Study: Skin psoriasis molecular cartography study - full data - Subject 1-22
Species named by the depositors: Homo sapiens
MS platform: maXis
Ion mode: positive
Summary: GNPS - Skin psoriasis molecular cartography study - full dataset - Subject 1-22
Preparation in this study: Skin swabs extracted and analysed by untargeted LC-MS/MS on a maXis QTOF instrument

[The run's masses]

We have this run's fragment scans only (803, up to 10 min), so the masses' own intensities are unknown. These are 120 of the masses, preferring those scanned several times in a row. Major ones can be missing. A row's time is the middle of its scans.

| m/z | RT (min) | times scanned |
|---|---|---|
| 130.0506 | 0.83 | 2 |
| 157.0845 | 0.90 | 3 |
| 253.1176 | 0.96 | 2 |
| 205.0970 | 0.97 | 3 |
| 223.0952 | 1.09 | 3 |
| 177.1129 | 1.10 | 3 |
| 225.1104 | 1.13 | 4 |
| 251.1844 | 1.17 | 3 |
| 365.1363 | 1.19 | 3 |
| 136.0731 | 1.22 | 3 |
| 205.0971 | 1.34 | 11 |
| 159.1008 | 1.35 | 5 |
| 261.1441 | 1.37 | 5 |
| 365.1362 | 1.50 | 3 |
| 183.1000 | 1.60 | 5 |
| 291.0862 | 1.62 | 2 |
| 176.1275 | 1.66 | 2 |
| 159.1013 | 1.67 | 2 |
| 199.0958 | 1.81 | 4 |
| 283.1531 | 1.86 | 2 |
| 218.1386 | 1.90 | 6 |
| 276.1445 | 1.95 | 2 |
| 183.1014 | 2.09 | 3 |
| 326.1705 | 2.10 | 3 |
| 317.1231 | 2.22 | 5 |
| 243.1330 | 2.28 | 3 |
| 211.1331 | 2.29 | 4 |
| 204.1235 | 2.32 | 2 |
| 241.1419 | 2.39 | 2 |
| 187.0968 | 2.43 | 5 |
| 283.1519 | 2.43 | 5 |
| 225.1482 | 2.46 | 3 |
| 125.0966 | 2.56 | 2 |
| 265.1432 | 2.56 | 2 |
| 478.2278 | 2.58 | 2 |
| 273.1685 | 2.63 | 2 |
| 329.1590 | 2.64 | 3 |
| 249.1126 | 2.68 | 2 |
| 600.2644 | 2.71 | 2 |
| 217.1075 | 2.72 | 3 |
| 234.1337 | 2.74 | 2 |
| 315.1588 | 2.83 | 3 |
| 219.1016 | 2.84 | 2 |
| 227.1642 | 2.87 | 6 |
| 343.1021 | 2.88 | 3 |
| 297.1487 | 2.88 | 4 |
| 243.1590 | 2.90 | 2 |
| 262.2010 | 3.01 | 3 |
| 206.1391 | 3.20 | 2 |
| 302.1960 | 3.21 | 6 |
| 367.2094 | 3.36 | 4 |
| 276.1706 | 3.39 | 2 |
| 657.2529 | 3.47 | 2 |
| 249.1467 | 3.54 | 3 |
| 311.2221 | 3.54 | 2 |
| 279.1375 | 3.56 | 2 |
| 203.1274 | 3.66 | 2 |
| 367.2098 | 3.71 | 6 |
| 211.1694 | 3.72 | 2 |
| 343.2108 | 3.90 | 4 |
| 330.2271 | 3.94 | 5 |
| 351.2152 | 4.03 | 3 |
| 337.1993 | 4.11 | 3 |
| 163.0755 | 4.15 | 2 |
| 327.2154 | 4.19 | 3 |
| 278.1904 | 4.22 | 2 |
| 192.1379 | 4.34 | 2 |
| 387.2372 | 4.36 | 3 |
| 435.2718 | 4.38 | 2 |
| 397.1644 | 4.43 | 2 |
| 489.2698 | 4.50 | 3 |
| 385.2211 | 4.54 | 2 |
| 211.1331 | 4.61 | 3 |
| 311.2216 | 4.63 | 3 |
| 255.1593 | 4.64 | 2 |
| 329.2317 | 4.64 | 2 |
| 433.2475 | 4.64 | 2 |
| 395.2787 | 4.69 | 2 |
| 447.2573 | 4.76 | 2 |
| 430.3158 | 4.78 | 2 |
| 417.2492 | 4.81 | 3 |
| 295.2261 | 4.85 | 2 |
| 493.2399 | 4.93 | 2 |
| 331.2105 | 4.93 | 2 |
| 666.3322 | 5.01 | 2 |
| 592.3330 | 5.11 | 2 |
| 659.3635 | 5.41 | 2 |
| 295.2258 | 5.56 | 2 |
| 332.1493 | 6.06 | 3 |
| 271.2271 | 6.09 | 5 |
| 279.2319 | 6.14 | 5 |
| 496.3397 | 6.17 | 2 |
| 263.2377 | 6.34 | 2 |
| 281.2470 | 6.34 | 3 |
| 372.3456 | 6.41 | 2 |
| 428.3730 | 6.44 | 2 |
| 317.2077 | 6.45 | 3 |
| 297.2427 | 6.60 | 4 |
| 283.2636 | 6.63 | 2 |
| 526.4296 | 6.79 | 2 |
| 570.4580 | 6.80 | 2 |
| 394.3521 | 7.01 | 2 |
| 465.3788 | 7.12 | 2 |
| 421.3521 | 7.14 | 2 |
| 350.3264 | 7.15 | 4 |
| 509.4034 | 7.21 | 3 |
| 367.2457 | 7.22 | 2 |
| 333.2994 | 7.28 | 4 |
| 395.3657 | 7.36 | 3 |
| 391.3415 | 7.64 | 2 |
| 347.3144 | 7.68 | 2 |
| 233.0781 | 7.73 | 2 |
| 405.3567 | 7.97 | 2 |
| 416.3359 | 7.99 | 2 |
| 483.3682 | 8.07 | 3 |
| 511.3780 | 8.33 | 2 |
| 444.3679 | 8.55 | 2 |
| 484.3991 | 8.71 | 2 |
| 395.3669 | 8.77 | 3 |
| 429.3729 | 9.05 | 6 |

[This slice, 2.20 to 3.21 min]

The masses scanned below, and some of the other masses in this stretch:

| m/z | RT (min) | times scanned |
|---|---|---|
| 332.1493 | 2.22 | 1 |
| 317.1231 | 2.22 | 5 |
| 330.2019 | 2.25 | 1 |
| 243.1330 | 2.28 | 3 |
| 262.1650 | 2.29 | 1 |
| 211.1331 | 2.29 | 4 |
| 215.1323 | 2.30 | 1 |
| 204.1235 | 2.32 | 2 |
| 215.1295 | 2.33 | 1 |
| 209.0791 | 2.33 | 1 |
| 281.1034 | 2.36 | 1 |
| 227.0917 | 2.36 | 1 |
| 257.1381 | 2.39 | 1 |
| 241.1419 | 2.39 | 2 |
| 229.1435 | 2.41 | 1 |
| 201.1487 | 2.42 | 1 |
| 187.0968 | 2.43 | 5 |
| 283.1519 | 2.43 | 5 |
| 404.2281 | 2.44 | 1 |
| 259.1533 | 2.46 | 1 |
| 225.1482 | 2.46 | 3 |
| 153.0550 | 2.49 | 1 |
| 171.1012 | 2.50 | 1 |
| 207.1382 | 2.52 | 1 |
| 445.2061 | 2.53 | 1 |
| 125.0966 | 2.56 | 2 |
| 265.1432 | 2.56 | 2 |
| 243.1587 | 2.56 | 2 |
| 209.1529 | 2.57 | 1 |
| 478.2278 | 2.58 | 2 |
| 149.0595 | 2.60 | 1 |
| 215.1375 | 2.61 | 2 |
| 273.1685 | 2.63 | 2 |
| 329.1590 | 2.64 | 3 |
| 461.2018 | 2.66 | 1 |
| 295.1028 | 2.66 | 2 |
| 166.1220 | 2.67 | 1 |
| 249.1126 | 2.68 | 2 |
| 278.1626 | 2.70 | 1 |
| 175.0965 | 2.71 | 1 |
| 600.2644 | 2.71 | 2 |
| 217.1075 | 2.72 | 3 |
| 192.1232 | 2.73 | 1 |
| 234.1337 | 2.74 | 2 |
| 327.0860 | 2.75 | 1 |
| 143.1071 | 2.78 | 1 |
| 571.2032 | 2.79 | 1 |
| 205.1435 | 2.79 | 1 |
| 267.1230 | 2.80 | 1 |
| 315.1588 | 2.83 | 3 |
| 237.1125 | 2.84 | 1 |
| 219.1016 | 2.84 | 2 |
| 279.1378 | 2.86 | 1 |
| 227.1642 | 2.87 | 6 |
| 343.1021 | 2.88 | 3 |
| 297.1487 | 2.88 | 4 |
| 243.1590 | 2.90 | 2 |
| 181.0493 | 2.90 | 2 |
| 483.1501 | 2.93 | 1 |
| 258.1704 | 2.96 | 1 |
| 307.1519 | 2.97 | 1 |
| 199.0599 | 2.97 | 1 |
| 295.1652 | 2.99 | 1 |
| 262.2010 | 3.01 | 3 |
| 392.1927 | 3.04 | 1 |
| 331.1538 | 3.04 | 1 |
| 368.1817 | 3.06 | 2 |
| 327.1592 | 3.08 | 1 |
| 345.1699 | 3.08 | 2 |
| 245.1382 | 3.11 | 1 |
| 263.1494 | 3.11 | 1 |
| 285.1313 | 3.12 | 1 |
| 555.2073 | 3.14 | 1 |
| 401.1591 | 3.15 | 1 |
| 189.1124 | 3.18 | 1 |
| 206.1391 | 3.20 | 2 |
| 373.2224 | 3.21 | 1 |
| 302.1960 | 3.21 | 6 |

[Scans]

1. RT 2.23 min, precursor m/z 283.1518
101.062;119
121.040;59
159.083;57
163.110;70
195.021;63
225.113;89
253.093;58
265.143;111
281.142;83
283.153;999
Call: Ion formula probably C15H23O5+. This scan alone may not settle the call.

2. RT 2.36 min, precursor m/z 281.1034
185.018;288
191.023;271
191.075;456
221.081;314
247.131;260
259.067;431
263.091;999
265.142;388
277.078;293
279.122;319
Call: The ion is C14H17O6+. This scan alone may not settle the call.

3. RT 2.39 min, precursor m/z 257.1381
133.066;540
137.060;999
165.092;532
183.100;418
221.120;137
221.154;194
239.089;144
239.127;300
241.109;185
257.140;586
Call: The ion is C13H21O5+.
Assigned peaks:
137.060: C8H9O2+
165.092: C10H13O2+
183.100: C10H15O3+
239.127: C13H19O4+
257.140: precursor

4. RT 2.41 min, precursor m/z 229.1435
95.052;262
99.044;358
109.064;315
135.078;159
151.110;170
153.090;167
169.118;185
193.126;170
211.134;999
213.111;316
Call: The ion is C12H21O4+.
Assigned peaks:
99.044: C5H7O2+
109.064: C7H9O+
153.090: C9H13O2+
211.134: C12H19O3+
213.111: C11H17O4+

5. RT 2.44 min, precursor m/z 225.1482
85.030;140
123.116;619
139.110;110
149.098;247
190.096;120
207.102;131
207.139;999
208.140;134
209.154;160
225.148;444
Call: The ion is C13H21O3+.
Assigned peaks:
123.116: C9H15+
207.139: C13H19O2+
225.148: precursor

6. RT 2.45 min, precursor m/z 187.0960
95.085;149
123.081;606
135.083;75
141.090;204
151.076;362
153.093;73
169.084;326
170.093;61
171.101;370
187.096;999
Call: C9H15O4+; most likely C9H14O4 as [M+H]+. No structure assigned.
Assigned peaks:
95.085: C7H11+
123.081: C8H11O+
141.090: C8H13O2+
151.076: C9H11O2+
187.096: precursor

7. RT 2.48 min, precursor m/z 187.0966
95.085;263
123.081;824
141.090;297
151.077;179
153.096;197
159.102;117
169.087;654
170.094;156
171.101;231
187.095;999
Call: The ion is C9H15O4+.
Assigned peaks:
95.085: C7H11+
123.081: C8H11O+
141.090: C8H13O2+
159.102: C8H15O3+
169.087: C9H13O3+
187.095: precursor

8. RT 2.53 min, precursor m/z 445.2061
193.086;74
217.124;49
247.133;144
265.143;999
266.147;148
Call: Level 2: C21H32O10 | [M+H]+ | CC(C=CC1(O)C2(C)COC1(C)CC(OC1OC(CO)C(O)C(O)C1O)C2)=CC(=O)O Isomers are not excluded.
Assigned peaks:
193.086: C11H13O3+
217.124: C14H17O2+
247.133: C15H19O3+
265.143: C15H21O4+

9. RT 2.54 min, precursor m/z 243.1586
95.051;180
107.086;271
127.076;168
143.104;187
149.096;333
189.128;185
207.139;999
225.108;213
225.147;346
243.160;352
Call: The ion is C13H23O4+. This ion alone may not settle the call.
Assigned peaks:
107.086: C8H11+
127.076: C7H11O2+
149.096: C10H13O+
189.128: C13H17O+
207.139: C13H19O2+
225.147: C13H21O3+
243.160: precursor

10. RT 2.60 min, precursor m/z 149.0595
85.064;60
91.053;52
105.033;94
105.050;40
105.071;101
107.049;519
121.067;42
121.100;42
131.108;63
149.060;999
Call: C9H9O2+; most likely C9H8O2 as [M+H]+. No structure assigned.
Assigned peaks:
105.033: C7H5O+
105.071: C8H9+
107.049: C7H7O+
149.060: precursor
Structure candidates for C9H8O2 [M+H]+, most likely first:
10-oxabicyclo[5.2.1]deca-2,5,8-trien-4-one, O=C1C=CC2C=CC(C=C1)O2 0.06
1-(6-oxabicyclo[3.2.1]octa-1(8),2,4-trien-8-yl)ethanone, CC(=O)c1c2cccc1OC2 0.04
not listed 0.90

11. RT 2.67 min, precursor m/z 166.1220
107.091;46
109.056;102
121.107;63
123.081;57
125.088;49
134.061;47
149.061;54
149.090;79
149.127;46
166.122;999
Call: Ion formula probably C10H16NO+.

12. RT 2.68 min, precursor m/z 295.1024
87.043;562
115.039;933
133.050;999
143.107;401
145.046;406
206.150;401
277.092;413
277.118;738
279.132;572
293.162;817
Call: Ion formula probably C11H19O9+. Much of the strong signal is not assigned to this ion.

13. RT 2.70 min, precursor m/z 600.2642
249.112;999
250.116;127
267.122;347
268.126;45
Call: [M+NH4]+, C28H38O13, COc1cc(C2c3c(cc(OC)c(O)c3OC)CC(CO)C2COC2OC(CO)C(O)C(O)C2O)cc(OC)c1O, Lyoniresinol 9'-glucoside [level 2] Alternative with the same formula: COc1cc(C2c3cc(OC)c(OC4OC(CO)C(O)C(O)C4O)c(OC)c3CC(CO)C2CO)cc(OC)c1O.
Assigned peaks:
249.112: C14H17O4+
267.122: C14H19O5+

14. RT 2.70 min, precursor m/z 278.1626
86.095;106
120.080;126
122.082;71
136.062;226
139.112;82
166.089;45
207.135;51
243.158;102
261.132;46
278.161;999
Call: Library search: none. No formula scored well. Low-mass fragments fit 139.112 C9H15O+, 120.080 C8H10N+.

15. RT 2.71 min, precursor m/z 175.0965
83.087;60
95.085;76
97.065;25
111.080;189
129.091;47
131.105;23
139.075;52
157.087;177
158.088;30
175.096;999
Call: The ion is C8H15O4+.
Assigned peaks:
83.087: C6H11+
95.085: C7H11+
97.065: C6H9O+
111.080: C7H11O+
129.091: C7H13O2+
139.075: C8H11O2+
157.087: C8H13O3+
175.096: precursor

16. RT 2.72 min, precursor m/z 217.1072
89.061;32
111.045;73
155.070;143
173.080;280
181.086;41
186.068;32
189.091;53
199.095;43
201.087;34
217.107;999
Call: Tentatively Lactone G (AA-DEG), O=C1CCCCC(=O)OCCOCCO1 (C10H16O5, [M+H]+). This scan alone may not settle the call.
Assigned peaks:
111.045: C6H7O2+
155.070: C8H11O3+
173.080: C8H13O4+
181.086: C10H13O3+
217.107: precursor
Structure candidates for C10H16O5 [M+H]+, most likely first:
Lactone G (AA-DEG), O=C1CCCCC(=O)OCCOCCO1 0.58
not listed 0.42

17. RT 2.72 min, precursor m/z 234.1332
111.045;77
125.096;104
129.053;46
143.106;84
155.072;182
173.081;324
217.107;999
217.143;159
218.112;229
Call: Elutes with scan 16, and together they fit one molecule, C10H16O5, as [M+H]+ there and [M+NH4]+ here. [M+NH4]+ of C10H16O5; a weak lead is Lactone G (AA-DEG), O=C1CCCCC(=O)OCCOCCO1 or something close to it.
Assigned peaks:
111.045: C6H7O2+
125.096: C8H13O+
143.106: C8H15O2+
173.081: C8H13O4+
217.107: C10H17O5+
Structure candidates for C10H16O5 [M+NH4]+, most likely first:
Lactone G (AA-DEG), O=C1CCCCC(=O)OCCOCCO1 0.48
6-(2-ethenoxyethoxy)-6-oxohexanoic acid, C=COCCOC(=O)CCCCC(=O)O 0.03
not listed 0.49

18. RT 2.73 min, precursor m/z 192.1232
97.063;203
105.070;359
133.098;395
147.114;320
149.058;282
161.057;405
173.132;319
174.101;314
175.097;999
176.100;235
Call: Ion formula probably C8H18NO4+. Much of the strong signal is not assigned to this ion.

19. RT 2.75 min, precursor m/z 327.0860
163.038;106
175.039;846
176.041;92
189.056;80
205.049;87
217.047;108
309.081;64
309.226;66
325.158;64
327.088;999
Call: The ion is C18H15O6+.
Assigned peaks:
163.038: C9H7O3+
175.039: C10H7O3+
205.049: C11H9O4+
327.088: precursor

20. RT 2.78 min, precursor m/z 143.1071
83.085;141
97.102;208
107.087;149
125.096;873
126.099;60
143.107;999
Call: C8H15O2+; most likely C8H14O2 as [M+H]+. No structure assigned.
Assigned peaks:
83.085: C6H11+
97.102: C7H13+
107.087: C8H11+
125.096: C8H13O+
143.107: precursor
Structure candidates for C8H14O2 [M+H]+, most likely first:
CCCC1CCCC(=O)O1 0.21
gamma-Octanolactone, CCCCC1CCC(=O)O1 0.12
not listed 0.67

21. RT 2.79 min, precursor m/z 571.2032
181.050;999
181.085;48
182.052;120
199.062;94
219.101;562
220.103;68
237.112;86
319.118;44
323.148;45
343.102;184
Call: C26H35O14+; most likely C26H34O14 as [M+H]+. No structure assigned.
Assigned peaks:
181.050: C9H9O4+
181.085: C10H13O3+
219.101: C13H15O3+
237.112: C13H17O4+
319.118: C17H19O6+
323.148: C17H23O6+
343.102: C15H19O9+

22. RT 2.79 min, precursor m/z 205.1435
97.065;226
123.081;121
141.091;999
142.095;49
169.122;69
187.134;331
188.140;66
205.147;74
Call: C10H21O4+; most likely C10H20O4 as [M+H]+. No structure assigned.
Assigned peaks:
97.065: C6H9O+
123.081: C8H11O+
141.091: C8H13O2+
169.122: C10H17O2+
187.134: C10H19O3+

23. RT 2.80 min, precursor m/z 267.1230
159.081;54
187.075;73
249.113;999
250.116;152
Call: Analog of Citrinin (CC1=c2c(C)c(O)c(C(=O)O)c(O)c2=COC1C); mass difference +16.0313, +CH4. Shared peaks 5, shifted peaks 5. Ion C14H19O5+, neutral C14H18O5. The scaffold is a hypothesis.
Assigned peaks:
159.081: C11H11O+
187.075: C12H11O2+
249.113: C14H17O4+

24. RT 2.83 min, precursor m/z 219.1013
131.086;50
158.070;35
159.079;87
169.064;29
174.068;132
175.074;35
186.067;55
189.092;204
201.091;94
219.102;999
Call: The ion is C13H15O3+.
Assigned peaks:
131.086: C10H11+
159.079: C11H11O+
169.064: C12H9O+
174.068: C11H10O2+•
175.074: C11H11O2+
186.067: C12H10O2+•
189.092: C12H13O2+
201.091: C13H13O2+
219.102: precursor

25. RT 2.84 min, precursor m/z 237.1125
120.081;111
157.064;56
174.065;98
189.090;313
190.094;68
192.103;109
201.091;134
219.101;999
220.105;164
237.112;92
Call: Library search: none. Formula candidates: C13H17O4+, score 0.94. The first would be C13H16O4 as [M+H]+. If C13H17O4+: peaks explained: 219.101 C13H15O3+, 201.091 C13H13O2+, 189.090 C12H13O2+, 157.064 C11H9O+. Precursor loses H2O to 219.101, 2 H2O to 201.091.

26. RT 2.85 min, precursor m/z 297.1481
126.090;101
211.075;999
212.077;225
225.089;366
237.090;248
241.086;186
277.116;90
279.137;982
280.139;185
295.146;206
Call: C19H21O3+; most likely C19H20O3 as [M+H]+. No structure assigned. This scan alone may not settle the call.
Assigned peaks:
211.075: C14H11O2+
237.090: C16H13O2+
241.086: C15H13O3+
279.137: C19H19O2+

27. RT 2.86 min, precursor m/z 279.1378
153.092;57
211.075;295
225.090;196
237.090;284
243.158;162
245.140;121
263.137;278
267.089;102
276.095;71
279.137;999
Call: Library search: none. No formula scored well. Precursor loses C3H6 to 237.090, C5H8 to 211.075.

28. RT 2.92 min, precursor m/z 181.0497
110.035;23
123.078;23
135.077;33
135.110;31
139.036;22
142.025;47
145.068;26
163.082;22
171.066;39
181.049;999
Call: C9H9O4+; most likely C9H8O4 as [M+H]+. No structure assigned.

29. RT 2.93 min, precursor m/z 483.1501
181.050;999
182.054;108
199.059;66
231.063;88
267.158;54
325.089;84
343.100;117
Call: Ion formula probably C22H27O12+. This ion alone may not settle the call.
Assigned peaks:
181.050: C9H9O4+
199.059: C9H11O5+
267.158: C15H23O4+
343.100: C15H19O9+

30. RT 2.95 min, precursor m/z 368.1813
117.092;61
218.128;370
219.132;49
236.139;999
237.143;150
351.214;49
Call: C17H26N3O6+; most likely C17H25N3O6 as [M+H]+. No structure assigned.
Assigned peaks:
117.092: C6H13O2+
218.128: C12H16N3O+
236.139: C12H18N3O2+
Structure candidates for C17H25N3O6 [M+H]+, most likely first:
CCCCCC(O)c1cnc2ccn(C3OC(CO)C(O)C3O)c(=O)n12 (in silico) 0.15
not listed 0.85

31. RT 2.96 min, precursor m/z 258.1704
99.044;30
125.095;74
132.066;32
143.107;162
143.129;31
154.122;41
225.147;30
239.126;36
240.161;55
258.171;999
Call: C13H24NO4+; most likely C13H23NO4 as [M+H]+. No structure assigned.
Assigned peaks:
99.044: C5H7O2+
125.095: C8H13O+
132.066: C5H10NO3+
143.107: C8H15O2+
154.122: C9H16NO+
240.161: C13H22NO3+
258.171: precursor

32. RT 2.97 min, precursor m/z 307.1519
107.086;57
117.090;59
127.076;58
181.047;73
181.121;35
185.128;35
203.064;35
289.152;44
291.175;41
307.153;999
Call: Ion formula probably C15H24NaO5+.

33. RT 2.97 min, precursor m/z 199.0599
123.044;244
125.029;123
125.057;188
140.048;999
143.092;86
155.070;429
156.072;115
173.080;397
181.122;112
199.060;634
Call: Tentatively Syringic acid, COc1cc(C(=O)O)cc(OC)c1O (C9H10O5, [M+H]+).

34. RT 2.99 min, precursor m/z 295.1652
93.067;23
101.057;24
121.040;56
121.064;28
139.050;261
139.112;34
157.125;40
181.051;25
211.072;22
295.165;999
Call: Ion formula probably C15H23N2O4+.
Assigned peaks:
121.040: C6H5N2O+
121.064: C8H9O+
139.050: C6H7N2O2+
139.112: C9H15O+
211.072: C9H11N2O4+
295.165: precursor

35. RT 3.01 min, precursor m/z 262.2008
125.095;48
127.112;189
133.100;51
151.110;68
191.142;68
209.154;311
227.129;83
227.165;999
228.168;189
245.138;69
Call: C13H28NO4+; most likely C13H24O4 as [M+NH4]+. No structure assigned.
Assigned peaks:
125.095: C8H13O+
127.112: C8H15O+
133.100: C10H13+
191.142: C13H19O+
209.154: C13H21O2+
227.165: C13H23O3+

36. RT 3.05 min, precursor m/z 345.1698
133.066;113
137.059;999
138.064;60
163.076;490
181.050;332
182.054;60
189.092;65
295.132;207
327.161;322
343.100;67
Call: The ion is C20H25O5+. Class: Dibenzylbutane lignans.
Assigned peaks:
133.066: C9H9O+
137.059: C8H9O2+
163.076: C10H11O2+
181.050: C9H9O4+
189.092: C12H13O2+
295.132: C19H19O3+
327.161: C20H23O4+

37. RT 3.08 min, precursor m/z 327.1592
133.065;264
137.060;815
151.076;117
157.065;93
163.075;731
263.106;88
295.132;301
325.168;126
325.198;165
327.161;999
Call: The ion is C20H23O4+.
Assigned peaks:
133.065: C9H9O+
137.060: C8H9O2+
151.076: C9H11O2+
157.065: C11H9O+
163.075: C10H11O2+
263.106: C18H15O2+
295.132: C19H19O3+
327.161: precursor

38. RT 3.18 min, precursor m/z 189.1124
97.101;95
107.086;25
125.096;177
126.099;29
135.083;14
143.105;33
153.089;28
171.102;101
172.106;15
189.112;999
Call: Neutral formula C9H16O4 ([M+H]+); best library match Azelaic acid, SMILES C(CCCCCC(=O)O)CC(=O)O.
Assigned peaks:
97.101: C7H13+
107.086: C8H11+
125.096: C8H13O+
143.105: C8H15O2+
171.102: C9H15O3+
189.112: precursor

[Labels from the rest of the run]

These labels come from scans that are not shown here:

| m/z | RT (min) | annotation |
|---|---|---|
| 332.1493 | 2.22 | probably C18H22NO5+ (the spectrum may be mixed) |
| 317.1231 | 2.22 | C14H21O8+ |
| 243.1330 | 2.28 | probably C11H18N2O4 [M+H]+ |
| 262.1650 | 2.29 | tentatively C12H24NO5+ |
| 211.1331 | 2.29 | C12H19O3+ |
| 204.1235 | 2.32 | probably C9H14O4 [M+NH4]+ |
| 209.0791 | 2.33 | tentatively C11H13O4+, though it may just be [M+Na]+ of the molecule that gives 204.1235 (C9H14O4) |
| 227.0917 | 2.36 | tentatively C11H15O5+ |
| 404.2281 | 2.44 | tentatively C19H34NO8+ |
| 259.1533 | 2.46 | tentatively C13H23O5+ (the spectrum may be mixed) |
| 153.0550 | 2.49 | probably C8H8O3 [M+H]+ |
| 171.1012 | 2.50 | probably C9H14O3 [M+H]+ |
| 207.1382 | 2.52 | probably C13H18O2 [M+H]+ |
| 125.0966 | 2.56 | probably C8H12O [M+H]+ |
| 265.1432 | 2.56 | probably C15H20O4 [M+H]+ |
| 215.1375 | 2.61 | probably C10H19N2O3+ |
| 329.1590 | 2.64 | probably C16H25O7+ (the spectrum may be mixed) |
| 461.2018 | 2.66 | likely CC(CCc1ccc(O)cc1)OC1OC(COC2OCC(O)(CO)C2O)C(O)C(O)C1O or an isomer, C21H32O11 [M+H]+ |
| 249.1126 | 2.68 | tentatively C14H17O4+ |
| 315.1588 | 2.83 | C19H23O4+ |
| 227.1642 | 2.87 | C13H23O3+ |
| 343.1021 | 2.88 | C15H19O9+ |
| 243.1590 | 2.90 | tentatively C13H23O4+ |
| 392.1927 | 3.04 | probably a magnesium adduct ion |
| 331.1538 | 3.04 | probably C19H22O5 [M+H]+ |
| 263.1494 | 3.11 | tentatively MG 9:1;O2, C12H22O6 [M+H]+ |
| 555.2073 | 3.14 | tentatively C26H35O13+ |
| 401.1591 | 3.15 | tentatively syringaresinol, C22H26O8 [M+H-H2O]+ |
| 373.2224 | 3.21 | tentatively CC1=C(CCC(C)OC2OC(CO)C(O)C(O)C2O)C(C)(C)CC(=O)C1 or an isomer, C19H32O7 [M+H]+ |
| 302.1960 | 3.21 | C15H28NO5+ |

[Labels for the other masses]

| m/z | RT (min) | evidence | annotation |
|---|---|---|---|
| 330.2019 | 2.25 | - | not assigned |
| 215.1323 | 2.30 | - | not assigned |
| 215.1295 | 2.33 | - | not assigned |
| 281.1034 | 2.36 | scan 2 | probably C14H17O6+ |
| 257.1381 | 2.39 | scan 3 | C13H21O5+ |
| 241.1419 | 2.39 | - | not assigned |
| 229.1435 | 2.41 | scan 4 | C12H21O4+ |
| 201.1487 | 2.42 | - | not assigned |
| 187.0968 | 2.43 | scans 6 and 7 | probably C9H14O4 [M+H]+ |
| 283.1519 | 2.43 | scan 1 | tentatively C15H23O5+ |
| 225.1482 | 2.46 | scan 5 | C13H21O3+ |
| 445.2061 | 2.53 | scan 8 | putatively CC(C=CC1(O)C2(C)COC1(C)CC(OC1OC(CO)C(O)C(O)C1O)C2)=CC(=O)O or an isomer, C21H32O10 [M+H]+ |
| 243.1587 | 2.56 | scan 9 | probably C13H23O4+ |
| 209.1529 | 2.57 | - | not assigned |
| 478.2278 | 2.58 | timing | probably [M+NH4]+ of the molecule that gives 461.2018 (C21H32O11) |
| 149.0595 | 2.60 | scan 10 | probably C9H8O2 [M+H]+ |
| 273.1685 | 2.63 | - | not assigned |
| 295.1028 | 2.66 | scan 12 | tentatively C11H19O9+ (the spectrum may be mixed) |
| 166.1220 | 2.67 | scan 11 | tentatively C10H16NO+ |
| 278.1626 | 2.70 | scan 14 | not assigned |
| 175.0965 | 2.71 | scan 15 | C8H15O4+ |
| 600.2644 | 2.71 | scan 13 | putatively Lyoniresinol 9'-glucoside or an isomer, C28H38O13 [M+NH4]+ |
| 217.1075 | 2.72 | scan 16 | tentatively Lactone G (AA-DEG), C10H16O5 [M+H]+, usually a lab contaminant |
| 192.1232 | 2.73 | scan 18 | tentatively C8H18NO4+ (the spectrum may be mixed) |
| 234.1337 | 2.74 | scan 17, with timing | probably [M+NH4]+ of the molecule that gives 217.1075 (tentatively Lactone G (AA-DEG)), usually a lab contaminant |
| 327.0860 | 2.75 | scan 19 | C18H15O6+ |
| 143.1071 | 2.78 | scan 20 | probably C8H14O2 [M+H]+ |
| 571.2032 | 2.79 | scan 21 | probably C26H34O14 [M+H]+ |
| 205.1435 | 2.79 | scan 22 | probably C10H20O4 [M+H]+ |
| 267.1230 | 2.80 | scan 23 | C14H19O5+ |
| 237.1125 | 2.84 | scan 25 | not assigned |
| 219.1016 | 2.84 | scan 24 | C13H15O3+ |
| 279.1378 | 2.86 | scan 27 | not assigned |
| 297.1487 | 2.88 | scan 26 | probably C19H20O3 [M+H]+ |
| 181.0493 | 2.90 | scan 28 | probably C9H8O4 [M+H]+ |
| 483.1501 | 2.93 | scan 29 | tentatively C22H27O12+ |
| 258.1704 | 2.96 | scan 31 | probably C13H23NO4 [M+H]+ |
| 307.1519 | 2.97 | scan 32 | tentatively C15H24NaO5+ |
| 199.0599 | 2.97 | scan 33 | tentatively Syringic acid, C9H10O5 [M+H]+ |
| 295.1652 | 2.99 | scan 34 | tentatively C15H23N2O4+ |
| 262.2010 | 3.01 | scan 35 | probably C13H24O4 [M+NH4]+ |
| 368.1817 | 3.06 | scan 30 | probably C17H25N3O6 [M+H]+ |
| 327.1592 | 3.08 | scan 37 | C20H23O4+ |
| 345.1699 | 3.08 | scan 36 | C20H25O5+ |
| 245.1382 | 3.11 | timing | probably [M+H-H2O]+ of the molecule that gives 263.1494 (tentatively MG 9:1;O2) |
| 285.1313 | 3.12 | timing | probably [M+Na]+ of the molecule that gives 263.1494 (tentatively MG 9:1;O2) |
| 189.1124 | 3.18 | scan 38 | putatively Azelaic acid, C9H16O4 [M+H]+ |
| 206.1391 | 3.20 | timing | probably [M+NH4]+ of the molecule that gives 189.1124 (putatively Azelaic acid) |

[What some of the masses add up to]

- At 2.66 min, 2 masses probably come from one molecule, likely CC(CCc1ccc(O)cc1)OC1OC(COC2OCC(O)(CO)C2O)C(O)C(O)C1O or an isomer (C21H32O11): 461.2018 [M+H]+ and 478.2278 [M+NH4]+.
- At 2.72 min, 2 masses probably come from one molecule, tentatively Lactone G (AA-DEG) (C10H16O5), usually a lab contaminant: 217.1075 [M+H]+ and 234.1337 [M+NH4]+.
- At 3.11 min, 3 masses probably come from one molecule, tentatively MG 9:1;O2 (C12H22O6): 263.1494 [M+H]+, 285.1313 [M+Na]+ and 245.1382 [M+H-H2O]+.
- At 3.18 min, 2 masses probably come from one molecule, putatively Azelaic acid (C9H16O4): 189.1124 [M+H]+ and 206.1391 [M+NH4]+.